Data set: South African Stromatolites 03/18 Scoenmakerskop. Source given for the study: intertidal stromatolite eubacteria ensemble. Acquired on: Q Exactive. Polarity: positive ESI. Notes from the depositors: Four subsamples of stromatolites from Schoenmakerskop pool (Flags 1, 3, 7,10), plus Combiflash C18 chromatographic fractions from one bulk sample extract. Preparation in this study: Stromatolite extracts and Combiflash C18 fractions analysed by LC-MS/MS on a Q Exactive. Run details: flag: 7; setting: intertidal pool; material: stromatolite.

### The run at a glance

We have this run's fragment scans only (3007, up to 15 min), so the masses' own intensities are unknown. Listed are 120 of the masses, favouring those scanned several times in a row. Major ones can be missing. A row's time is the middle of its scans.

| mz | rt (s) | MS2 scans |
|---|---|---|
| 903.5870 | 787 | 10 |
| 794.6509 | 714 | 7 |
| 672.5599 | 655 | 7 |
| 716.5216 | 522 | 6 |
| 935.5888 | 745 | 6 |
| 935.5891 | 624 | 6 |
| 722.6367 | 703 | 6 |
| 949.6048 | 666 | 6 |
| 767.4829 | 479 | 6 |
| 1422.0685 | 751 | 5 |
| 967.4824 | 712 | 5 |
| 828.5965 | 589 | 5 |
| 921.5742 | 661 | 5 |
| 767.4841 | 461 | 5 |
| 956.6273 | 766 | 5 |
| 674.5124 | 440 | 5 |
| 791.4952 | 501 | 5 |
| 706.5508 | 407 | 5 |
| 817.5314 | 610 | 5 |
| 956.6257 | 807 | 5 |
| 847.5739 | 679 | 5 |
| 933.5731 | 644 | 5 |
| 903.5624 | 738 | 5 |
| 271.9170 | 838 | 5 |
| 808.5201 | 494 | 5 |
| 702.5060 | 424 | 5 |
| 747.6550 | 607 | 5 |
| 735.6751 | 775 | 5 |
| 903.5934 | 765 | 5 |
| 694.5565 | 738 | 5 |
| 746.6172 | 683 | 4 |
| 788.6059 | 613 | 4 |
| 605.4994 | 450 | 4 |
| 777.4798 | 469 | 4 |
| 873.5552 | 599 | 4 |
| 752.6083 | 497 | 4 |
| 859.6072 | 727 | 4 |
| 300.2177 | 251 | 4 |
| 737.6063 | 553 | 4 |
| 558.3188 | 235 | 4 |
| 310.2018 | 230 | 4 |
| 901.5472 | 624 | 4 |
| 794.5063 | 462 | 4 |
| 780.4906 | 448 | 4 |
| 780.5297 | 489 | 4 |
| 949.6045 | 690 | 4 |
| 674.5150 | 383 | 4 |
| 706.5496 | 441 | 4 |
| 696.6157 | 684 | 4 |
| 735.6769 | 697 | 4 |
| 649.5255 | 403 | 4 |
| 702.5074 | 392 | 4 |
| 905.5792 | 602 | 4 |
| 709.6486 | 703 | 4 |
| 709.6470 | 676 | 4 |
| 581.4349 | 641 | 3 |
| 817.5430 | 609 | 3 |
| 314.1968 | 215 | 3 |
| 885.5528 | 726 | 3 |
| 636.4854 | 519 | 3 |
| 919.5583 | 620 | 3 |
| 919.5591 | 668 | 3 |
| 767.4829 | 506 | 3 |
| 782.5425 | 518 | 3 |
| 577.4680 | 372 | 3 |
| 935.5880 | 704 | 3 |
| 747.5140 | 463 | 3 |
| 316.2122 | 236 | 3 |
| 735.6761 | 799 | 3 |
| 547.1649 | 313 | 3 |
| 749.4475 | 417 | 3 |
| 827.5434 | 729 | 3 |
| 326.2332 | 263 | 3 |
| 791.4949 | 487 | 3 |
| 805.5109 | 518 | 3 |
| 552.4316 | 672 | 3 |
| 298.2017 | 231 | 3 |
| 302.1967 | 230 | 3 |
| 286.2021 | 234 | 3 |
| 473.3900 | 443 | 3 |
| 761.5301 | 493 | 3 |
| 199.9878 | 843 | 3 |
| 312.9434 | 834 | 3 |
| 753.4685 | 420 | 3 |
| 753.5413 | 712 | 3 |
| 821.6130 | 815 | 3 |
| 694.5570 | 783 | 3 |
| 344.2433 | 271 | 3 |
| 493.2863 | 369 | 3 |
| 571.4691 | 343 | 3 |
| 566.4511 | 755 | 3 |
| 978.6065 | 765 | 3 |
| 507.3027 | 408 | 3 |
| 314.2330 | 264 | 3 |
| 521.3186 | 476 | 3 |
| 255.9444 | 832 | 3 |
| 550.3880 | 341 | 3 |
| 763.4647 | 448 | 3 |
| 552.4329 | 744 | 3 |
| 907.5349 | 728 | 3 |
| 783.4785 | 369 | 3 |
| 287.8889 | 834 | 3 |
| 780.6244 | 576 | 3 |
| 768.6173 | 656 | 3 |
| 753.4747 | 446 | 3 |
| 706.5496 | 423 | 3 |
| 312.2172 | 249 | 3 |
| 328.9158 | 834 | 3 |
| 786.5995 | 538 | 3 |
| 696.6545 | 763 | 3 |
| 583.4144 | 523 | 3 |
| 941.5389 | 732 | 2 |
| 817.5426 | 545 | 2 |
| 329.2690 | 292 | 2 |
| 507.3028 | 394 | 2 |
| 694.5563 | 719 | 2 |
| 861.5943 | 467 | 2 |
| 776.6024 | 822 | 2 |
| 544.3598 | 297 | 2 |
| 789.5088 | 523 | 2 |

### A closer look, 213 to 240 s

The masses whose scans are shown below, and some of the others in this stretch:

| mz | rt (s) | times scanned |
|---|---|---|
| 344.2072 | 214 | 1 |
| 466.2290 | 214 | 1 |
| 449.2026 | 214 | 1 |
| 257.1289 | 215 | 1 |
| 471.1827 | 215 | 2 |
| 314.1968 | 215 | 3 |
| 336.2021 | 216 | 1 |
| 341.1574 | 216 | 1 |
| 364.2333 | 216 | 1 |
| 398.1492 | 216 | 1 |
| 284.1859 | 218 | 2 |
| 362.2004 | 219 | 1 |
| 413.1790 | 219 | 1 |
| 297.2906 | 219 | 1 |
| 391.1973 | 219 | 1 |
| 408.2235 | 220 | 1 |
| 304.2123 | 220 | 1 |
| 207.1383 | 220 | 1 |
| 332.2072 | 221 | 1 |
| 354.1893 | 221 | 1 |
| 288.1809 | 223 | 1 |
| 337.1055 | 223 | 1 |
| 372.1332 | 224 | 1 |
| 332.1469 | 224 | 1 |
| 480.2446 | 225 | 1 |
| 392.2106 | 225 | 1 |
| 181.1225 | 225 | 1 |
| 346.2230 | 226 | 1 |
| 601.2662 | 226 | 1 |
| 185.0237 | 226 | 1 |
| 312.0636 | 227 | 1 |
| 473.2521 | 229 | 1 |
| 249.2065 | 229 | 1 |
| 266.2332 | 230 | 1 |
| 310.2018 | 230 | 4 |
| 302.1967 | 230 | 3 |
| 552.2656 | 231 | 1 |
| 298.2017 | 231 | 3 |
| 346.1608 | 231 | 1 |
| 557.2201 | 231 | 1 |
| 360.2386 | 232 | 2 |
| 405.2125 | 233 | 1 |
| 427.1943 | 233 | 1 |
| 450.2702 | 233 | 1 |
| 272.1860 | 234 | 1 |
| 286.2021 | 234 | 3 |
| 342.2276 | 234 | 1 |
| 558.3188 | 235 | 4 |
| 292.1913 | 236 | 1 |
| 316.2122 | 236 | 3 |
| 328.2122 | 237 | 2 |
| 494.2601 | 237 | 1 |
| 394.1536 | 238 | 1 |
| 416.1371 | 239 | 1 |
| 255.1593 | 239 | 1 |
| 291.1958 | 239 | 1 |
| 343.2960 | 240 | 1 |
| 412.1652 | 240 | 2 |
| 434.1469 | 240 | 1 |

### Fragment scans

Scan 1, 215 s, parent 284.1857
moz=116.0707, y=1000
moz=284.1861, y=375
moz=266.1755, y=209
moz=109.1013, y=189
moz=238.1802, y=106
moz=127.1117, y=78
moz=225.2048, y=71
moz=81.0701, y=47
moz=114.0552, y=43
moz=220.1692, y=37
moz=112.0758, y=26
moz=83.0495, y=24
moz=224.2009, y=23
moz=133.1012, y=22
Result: Fragment formulas: 266.1755 C15H24NO3+, 238.1802 C14H24NO2+, 116.0707 C5H10NO2+, 114.0552 C5H8NO2+, 109.1013 C8H13+, 81.0701 C6H9+. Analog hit: 3-hydroxynonanoyl proline | CCCCCCC(O)CC(=O)N1CCCC1C(=O)O | [M+H]+ | delta +12.0000 | +C. (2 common, 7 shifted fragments) That gives C15H25NO4 ([M+H]+). Treat the relationship as a lead only.

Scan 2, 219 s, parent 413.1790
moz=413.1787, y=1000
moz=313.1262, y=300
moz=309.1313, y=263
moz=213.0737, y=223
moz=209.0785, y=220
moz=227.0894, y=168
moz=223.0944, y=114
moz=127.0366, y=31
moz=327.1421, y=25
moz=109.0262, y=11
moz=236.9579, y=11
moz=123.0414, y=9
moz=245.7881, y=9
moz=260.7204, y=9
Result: Peaks explained: 313.1262 C13H22NaO7+, 309.1313 C14H22NaO6+, 213.0737 C8H14NaO5+, 209.0785 C9H14NaO4+. Ion C18H30NaO9+, likely [M+Na]+ of C18H30O9; structure open. (p = 0.99).
Structure candidates for C18H30O9 [M+Na]+, most likely first:
  19% CCOC(=O)CC(C)OC(=O)CC(C)OC(=O)CC(C)OC(=O)CC(C)O (in silico)
  81% other

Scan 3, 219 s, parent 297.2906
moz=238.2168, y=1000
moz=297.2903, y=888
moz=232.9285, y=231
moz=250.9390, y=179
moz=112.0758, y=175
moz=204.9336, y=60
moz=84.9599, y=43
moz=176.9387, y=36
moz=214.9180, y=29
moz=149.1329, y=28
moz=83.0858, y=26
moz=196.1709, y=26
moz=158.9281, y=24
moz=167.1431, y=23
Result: Composition C18H37N2O+; not identified further. (p = 0.99)

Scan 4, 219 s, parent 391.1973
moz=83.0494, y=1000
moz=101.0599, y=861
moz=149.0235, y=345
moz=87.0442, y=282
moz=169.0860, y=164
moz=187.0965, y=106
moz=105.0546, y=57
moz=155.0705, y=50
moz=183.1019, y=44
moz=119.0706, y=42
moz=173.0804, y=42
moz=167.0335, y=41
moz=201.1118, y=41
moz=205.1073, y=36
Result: Elutes with scan 2, and the two masses fit one molecule, C18H30O9, as [M+Na]+ there and [M+H]+ here. So this ion is probably C18H31O9+.

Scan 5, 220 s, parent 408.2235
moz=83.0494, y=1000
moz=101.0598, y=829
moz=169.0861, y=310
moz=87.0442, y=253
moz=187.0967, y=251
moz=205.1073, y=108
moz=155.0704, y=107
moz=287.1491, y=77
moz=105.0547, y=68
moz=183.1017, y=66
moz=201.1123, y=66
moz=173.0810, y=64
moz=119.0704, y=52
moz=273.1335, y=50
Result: Appears at about the same time as scan 2, and together they fit one molecule, C18H30O9, as [M+Na]+ there and [M+NH4]+ here. The ion is then C18H34NO9+.

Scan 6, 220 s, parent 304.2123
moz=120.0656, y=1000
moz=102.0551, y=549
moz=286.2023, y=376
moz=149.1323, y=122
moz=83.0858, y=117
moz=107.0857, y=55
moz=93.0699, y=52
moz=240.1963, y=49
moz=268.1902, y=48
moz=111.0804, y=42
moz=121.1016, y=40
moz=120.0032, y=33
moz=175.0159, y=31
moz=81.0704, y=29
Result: Level 3: related to the [M+H]+ ion of 3-hydroxydecanoyl threonine, CCCCCCCC(O)CC(=O)NC(C(=O)O)C(C)O, with +CH2 (+14.0157 Da). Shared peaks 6, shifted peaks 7. Likely C15H29NO5, observed as [M+H]+. The scaffold is a hypothesis.

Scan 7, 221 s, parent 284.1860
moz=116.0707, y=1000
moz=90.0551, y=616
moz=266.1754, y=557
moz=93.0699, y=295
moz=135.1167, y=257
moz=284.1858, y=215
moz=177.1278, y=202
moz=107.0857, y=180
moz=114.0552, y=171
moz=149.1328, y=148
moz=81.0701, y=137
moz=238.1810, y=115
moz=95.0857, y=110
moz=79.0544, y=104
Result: Fragment formulas: 266.1754 C15H24NO3+, 177.1278 C12H17O+, 135.1167 C10H15+, 116.0707 C5H10NO2+, 93.0699 C7H9+, 90.0551 C3H8NO2+. Composition C15H26NO4+; not identified further. (p = 1.00) Class: Carboxylic acids and derivatives.

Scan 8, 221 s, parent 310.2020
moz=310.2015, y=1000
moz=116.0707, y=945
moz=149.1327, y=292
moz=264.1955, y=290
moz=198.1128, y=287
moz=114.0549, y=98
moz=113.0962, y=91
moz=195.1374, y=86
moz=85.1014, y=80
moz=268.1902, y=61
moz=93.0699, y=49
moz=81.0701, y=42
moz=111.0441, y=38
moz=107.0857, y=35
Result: Assigned ions: 264.1955 C16H26NO2+, 198.1128 C10H16NO3+, 149.1327 C11H17+, 116.0707 C5H10NO2+. Ion C17H28NO4+, likely [M+H]+ of C17H27NO4; structure open. (p = 0.77) Class: Carboxylic acids and derivatives.

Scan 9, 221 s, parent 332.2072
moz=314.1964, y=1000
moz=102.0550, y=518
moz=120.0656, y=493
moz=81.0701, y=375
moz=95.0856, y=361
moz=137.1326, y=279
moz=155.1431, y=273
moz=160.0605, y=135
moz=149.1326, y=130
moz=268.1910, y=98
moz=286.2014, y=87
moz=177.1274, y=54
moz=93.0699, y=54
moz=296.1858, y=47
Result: Assigned product ions: 314.1964 C16H28NO5+, 120.0656 C4H10NO3+, 102.0550 C4H8NO2+. Ion C16H30NO6+, likely [M+H]+ of C16H29NO6; structure open. (p = 0.94) Class: Carboxylic acids and derivatives.

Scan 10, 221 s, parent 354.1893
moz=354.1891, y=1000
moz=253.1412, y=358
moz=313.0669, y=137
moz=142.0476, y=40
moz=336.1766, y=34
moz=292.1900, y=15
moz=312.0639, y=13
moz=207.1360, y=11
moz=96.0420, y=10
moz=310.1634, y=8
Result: Appears at about the same time as scan 9, and together they fit one molecule, C16H29NO6, as [M+H]+ there and [M+Na]+ here. That would make the ion C16H29NNaO6+.

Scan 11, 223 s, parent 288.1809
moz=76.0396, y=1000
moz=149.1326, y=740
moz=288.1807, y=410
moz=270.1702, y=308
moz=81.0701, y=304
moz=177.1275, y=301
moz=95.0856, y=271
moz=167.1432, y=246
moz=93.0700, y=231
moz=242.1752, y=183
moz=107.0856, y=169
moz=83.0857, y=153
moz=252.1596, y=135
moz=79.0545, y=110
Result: Assigned product ions: 149.1326 C11H17+, 76.0396 C2H6NO2+. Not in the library, but it fragments like 3-hydroxyundecanoyl glycine (CCCCCCCCC(O)CC(=O)NCC(=O)O) offset by +27.9949 = +CO. 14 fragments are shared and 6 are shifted. That gives C14H25NO5 ([M+H]+). Treat the relationship as a lead only.

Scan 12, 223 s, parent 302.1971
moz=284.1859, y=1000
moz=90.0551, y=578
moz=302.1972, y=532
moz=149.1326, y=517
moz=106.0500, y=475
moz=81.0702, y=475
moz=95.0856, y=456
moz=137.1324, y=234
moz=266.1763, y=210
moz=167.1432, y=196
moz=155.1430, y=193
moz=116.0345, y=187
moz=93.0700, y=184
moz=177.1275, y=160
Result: Assigned product ions: 284.1859 C15H26NO4+, 149.1326 C11H17+, 106.0500 C3H8NO3+, 90.0551 C3H8NO2+. Ion C15H28NO5+, likely [M+H]+ of C15H27NO5; structure open. (p = 0.82) Class: Carboxylic acids and derivatives.

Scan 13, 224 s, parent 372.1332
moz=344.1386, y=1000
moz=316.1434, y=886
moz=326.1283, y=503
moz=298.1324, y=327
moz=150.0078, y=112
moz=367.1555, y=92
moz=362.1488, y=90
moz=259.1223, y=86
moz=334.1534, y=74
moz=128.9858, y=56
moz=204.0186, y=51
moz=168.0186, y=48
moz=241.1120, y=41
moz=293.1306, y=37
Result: Losses from the precursor: CO to 344.1386, CH2O2 to 326.1283, C2H2O3 to 298.1324. Formula: undetermined. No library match.

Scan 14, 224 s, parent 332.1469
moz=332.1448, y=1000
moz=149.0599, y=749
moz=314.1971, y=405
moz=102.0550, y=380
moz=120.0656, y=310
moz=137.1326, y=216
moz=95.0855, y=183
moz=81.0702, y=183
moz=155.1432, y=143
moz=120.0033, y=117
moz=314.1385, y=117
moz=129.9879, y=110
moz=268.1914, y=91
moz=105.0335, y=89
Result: Fragments with one fitting formula: 137.1326 C10H17+, 120.0656 C4H10NO3+, 102.0550 C4H8NO2+, 95.0855 C7H11+, 81.0702 C6H9+. Formula: undetermined. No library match.

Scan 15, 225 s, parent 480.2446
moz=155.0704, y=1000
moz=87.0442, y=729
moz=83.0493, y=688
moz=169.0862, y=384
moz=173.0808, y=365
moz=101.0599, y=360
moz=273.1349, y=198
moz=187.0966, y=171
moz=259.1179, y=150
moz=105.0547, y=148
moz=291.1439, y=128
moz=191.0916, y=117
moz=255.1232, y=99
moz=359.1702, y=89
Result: Fragments: 169.0862 C9H13O3+, 155.0704 C8H11O3+, 87.0442 C4H7O2+, 83.0493 C5H7O+. Ion C21H38NO11+, likely [M+NH4]+ of C21H34O11; structure open. (p = 1.00) Class: Carboxylic acids and derivatives.

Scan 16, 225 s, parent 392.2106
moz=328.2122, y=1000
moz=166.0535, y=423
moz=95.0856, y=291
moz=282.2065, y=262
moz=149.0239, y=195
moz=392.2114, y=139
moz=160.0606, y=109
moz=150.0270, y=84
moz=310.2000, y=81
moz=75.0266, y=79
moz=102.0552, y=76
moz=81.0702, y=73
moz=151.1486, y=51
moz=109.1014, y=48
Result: Assigned product ions: 328.2122 C17H30NO5+, 282.2065 C16H28NO3+, 166.0535 C5H12NO3S+, 95.0856 C7H11+. Ion C18H34NO6S+, likely [M+H]+ of C18H33NO6S; structure open. (p = 0.99) Class: Carboxylic acids and derivatives.

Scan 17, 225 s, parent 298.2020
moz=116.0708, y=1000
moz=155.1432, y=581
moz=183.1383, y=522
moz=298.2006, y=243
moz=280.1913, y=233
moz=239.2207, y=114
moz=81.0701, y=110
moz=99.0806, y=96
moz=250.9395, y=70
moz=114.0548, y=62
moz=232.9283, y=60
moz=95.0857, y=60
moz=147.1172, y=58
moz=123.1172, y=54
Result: Fragments: 155.1432 C10H19O+, 116.0708 C5H10NO2+. Ion C16H28NO4+, likely [M+H]+ of C16H27NO4; structure open. (p = 0.99). Class: Carboxylic acids and derivatives.
Structure candidates for C16H27NO4 [M+H]+, most likely first:
  11% CCCCCC(=O)CCCCC(=O)N1CCCC1C(=O)O (in silico)
  89% other

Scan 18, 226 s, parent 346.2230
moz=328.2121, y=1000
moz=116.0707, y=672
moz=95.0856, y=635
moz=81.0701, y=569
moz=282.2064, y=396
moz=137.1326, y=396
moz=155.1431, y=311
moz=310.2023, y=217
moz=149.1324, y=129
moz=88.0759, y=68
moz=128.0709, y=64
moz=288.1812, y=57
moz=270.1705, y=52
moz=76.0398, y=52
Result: Assigned product ions: 328.2121 C17H30NO5+, 282.2064 C16H28NO3+, 137.1326 C10H17+, 116.0707 C5H10NO2+, 95.0856 C7H11+, 81.0701 C6H9+. Ion C17H32NO6+, likely [M+H]+ of C17H31NO6; structure open. (p = 0.83)

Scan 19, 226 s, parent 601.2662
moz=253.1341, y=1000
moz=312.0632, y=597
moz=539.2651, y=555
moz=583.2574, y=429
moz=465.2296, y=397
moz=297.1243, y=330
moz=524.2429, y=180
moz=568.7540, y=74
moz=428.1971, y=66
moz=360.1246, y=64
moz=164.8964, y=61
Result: Peaks explained: 583.2574 C33H35N4O6+, 539.2651 C32H35N4O4+, 465.2296 C29H29N4O2+, 253.1341 C16H17N2O+. Best ion formula, uncertain: C33H37N4O7+. (p = 0.86)

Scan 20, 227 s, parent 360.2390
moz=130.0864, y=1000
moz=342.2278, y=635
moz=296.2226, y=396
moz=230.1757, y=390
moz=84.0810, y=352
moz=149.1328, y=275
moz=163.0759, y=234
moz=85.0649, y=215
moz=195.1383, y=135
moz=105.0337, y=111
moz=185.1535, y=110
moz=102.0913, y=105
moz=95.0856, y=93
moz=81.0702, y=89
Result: Peaks explained: 342.2278 C18H32NO5+, 130.0864 C6H12NO2+. Ion C18H34NO6+, likely [M+H]+ of C18H33NO6; structure open. (p = 0.89) Class: Carboxylic acids and derivatives.

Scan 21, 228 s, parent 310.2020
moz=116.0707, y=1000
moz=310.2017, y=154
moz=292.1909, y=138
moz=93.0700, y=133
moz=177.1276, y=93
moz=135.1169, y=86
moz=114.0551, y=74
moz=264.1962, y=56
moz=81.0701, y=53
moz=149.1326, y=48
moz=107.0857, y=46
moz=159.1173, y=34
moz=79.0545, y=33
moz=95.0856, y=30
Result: Comes out with scan 18, and together they fit one molecule, C17H31NO6, as [M+H]+ there and [M+H-2H2O]+ here. That would make the ion C17H28NO4+.

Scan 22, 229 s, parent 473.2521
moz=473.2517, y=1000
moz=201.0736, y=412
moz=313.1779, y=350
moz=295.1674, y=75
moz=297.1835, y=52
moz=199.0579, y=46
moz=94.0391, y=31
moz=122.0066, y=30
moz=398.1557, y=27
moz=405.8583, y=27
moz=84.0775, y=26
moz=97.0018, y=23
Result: Fragment formulas: 313.1779 C18H26NaO3+, 201.0736 C7H14NaO5+. Ion C25H38NaO7+, likely [M+Na]+ of C25H38O7; structure open. (p = 0.96)

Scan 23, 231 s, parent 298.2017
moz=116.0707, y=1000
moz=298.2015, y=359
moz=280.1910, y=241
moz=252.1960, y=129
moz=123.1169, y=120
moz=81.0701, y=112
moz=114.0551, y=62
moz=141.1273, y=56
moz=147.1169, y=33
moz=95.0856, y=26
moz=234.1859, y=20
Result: Assigned product ions: 280.1910 C16H26NO3+, 252.1960 C15H26NO2+, 123.1169 C9H15+, 116.0707 C5H10NO2+, 114.0551 C5H8NO2+, 81.0701 C6H9+. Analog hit: 3-hydroxydecanoyl proline | CCCCCCCC(O)CC(=O)N1CCCC1C(=O)O | [M+H]+ | delta +12.0000 | +C. 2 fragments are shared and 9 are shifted. So [M+H]+ of C16H27NO4. Treat the relationship as a lead only.

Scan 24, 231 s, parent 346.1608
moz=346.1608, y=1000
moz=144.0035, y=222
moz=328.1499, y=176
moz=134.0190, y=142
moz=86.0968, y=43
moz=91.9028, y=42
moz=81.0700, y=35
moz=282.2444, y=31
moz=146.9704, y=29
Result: Comes out with scan 12, and together they fit one molecule, C15H27NO5, as [M+H]+ there and [M+2Na-H]+ here. From this scan alone: Losses from the precursor: H2O to 328.1499. Fragments with one fitting formula: 86.0968 C5H12N+, 81.0700 C6H9+. Candidate ion formulas, none certain: C16H29NO3PS+, score 0.11. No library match.

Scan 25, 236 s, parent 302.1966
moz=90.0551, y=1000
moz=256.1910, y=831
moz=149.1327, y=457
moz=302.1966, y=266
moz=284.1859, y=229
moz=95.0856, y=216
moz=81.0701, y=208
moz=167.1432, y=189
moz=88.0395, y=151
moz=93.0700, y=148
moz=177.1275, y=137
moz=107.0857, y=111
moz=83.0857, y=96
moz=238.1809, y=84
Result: Fragment formulas: 256.1910 C14H26NO3+, 149.1327 C11H17+, 90.0551 C3H8NO2+. Ion C15H28NO5+, likely [M+H]+ of C15H27NO5; structure open. (p = 0.97)

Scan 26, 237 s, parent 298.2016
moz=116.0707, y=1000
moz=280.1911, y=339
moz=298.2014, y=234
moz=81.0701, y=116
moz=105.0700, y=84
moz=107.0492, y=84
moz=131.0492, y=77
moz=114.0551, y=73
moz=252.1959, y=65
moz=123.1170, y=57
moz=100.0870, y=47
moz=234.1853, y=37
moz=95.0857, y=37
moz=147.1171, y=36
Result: Peaks explained: 280.1911 C16H26NO3+, 252.1959 C15H26NO2+, 116.0707 C5H10NO2+, 114.0551 C5H8NO2+, 105.0700 C8H9+, 81.0701 C6H9+. Level 3: related to the [M+H]+ ion of 3-hydroxynonanoyl proline, CCCCCCC(O)CC(=O)N1CCCC1C(=O)O, with +C2H2 (+26.0157 Da). 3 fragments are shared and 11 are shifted. So [M+H]+ of C16H27NO4. The formula is firmer than the structure.

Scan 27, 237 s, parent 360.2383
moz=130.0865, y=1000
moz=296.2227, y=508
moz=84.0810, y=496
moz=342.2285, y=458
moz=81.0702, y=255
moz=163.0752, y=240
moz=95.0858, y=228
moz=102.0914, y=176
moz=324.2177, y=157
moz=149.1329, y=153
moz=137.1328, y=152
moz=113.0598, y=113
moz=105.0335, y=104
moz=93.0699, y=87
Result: Fragments: 342.2285 C18H32NO5+, 296.2227 C17H30NO3+, 163.0752 C10H11O2+, 130.0865 C6H12NO2+, 84.0810 C5H10N+, 81.0702 C6H9+. Ion C18H34NO6+, likely [M+H]+ of C18H33NO6; structure open. (p = 0.90) Class: Carboxylic acids and derivatives.

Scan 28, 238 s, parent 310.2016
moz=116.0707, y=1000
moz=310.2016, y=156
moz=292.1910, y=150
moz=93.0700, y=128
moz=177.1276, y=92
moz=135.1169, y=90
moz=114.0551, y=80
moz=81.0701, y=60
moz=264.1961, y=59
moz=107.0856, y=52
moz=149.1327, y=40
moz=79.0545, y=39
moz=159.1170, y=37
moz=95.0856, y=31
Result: This mass peaks at the same time as that of scan 18, and the two masses fit one molecule, C17H31NO6, as [M+H]+ there and [M+H-2H2O]+ here. The ion is then C17H28NO4+.

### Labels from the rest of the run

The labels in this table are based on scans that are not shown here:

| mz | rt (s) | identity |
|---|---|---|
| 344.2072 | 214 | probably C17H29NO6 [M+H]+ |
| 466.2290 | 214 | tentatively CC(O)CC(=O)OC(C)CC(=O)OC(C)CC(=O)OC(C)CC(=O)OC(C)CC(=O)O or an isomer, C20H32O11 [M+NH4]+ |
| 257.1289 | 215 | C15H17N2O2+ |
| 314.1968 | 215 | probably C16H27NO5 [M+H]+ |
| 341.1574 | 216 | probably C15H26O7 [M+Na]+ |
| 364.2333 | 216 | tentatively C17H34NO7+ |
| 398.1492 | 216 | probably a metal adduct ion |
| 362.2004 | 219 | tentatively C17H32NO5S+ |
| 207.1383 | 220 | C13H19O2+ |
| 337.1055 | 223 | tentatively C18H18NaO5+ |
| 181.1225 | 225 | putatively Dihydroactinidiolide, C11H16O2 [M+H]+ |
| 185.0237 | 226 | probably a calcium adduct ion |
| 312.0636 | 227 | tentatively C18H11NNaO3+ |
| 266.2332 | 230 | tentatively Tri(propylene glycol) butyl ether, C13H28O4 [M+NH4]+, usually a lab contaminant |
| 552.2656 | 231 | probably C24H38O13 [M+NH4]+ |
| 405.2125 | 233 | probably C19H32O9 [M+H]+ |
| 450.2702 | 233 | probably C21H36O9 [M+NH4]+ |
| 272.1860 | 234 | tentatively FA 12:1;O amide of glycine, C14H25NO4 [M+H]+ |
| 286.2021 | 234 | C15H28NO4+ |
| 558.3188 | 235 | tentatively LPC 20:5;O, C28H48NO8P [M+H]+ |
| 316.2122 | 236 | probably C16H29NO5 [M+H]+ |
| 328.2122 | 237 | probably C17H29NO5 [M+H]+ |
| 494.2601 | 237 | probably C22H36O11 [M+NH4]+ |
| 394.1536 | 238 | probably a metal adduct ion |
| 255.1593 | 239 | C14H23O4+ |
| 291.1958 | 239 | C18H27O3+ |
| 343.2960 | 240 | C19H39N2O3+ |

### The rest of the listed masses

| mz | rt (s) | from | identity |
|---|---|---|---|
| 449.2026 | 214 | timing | probably [M+H]+ of the molecule that gives 466.2290 (C20H32O11) |
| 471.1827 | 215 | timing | probably [M+Na]+ of the molecule that gives 466.2290 (C20H32O11) |
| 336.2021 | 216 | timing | probably [M+NH4]+ of the molecule that gives 341.1574 (C15H26O7) |
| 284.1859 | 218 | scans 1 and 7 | probably C15H25NO4 [M+H]+ |
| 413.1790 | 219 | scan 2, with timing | probably [M+Na]+ of the molecule that gives 391.1973 (C18H30O9) |
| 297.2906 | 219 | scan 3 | C18H37N2O+ |
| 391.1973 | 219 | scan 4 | probably C18H30O9 [M+H]+ |
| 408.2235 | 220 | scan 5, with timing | probably [M+NH4]+ of the molecule that gives 391.1973 (C18H30O9) |
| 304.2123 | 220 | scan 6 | probably C15H29NO5 [M+H]+ |
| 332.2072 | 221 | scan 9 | probably C16H29NO6 [M+H]+ |
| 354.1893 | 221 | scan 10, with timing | probably [M+Na]+ of the molecule that gives 332.2072 (C16H29NO6) |
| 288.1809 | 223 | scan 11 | probably C14H25NO5 [M+H]+ |
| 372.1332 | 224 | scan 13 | unlabelled |
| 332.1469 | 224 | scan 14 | unlabelled |
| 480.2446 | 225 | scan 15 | probably C21H34O11 [M+NH4]+ |
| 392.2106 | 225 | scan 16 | probably C18H33NO6S [M+H]+ |
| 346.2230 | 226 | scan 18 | probably C17H31NO6 [M+H]+ |
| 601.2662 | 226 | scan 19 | tentatively C33H37N4O7+ |
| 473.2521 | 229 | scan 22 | probably C25H38O7 [M+Na]+ |
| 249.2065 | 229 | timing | probably [M+H]+ of the molecule that gives 266.2332 (tentatively Tri(propylene glycol) butyl ether), usually a lab contaminant |
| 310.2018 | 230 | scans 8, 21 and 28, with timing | probably [M+H-2H2O]+ of the molecule that gives 346.2230 (C17H31NO6) |
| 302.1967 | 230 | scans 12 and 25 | probably C15H27NO5 [M+H]+ |
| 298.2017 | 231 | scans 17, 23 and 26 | probably C16H27NO4 [M+H]+ |
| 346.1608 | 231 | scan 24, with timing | probably [M+2Na-H]+ of the molecule that gives 302.1967 (C15H27NO5) |
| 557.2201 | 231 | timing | probably [M+Na]+ of the molecule that gives 552.2656 (C24H38O13) |
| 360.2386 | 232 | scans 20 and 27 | probably C18H33NO6 [M+H]+ |
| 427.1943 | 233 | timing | probably [M+Na]+ of the molecule that gives 405.2125 (C19H32O9) |
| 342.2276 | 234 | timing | probably [M+H-H2O]+ of the molecule that gives 360.2386 (C18H33NO6) |
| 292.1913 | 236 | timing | probably [M+H-2H2O]+ of the molecule that gives 328.2122 (C17H29NO5) |
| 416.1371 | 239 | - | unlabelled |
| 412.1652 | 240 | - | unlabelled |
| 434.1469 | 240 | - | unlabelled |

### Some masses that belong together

- At 214 s, 3 masses probably come from one molecule, tentatively CC(O)CC(=O)OC(C)CC(=O)OC(C)CC(=O)OC(C)CC(=O)OC(C)CC(=O)O or an isomer (C20H32O11): 466.2290 [M+NH4]+, 449.2026 [M+H]+ and 471.1827 [M+Na]+.
- At 216 s, 2 masses probably come from one molecule, C15H26O7: 341.1574 [M+Na]+ and 336.2021 [M+NH4]+.
- At 219 s, 3 masses probably come from one molecule, C18H30O9: 391.1973 [M+H]+, 413.1790 [M+Na]+ and 408.2235 [M+NH4]+.
- At 221 s, 2 masses probably come from one molecule, C16H29NO6: 332.2072 [M+H]+ and 354.1893 [M+Na]+.
- At 226 s, 2 masses probably come from one molecule, C17H31NO6: 346.2230 [M+H]+ and 310.2018 [M+H-2H2O]+.
- At 230 s, 2 masses probably come from one molecule, tentatively Tri(propylene glycol) butyl ether (C13H28O4), usually a lab contaminant: 266.2332 [M+NH4]+ and 249.2065 [M+H]+.
- At 230 s, 2 masses probably come from one molecule, C15H27NO5: 302.1967 [M+H]+ and 346.1608 [M+2Na-H]+.
- At 231 s, 2 masses probably come from one molecule, C24H38O13: 552.2656 [M+NH4]+ and 557.2201 [M+Na]+.
- At 232 s, 2 masses probably come from one molecule, C18H33NO6: 360.2386 [M+H]+ and 342.2276 [M+H-H2O]+.
- At 233 s, 2 masses probably come from one molecule, C19H32O9: 405.2125 [M+H]+ and 427.1943 [M+Na]+.
- At 237 s, 2 masses probably come from one molecule, C17H29NO5: 328.2122 [M+H]+ and 292.1913 [M+H-2H2O]+.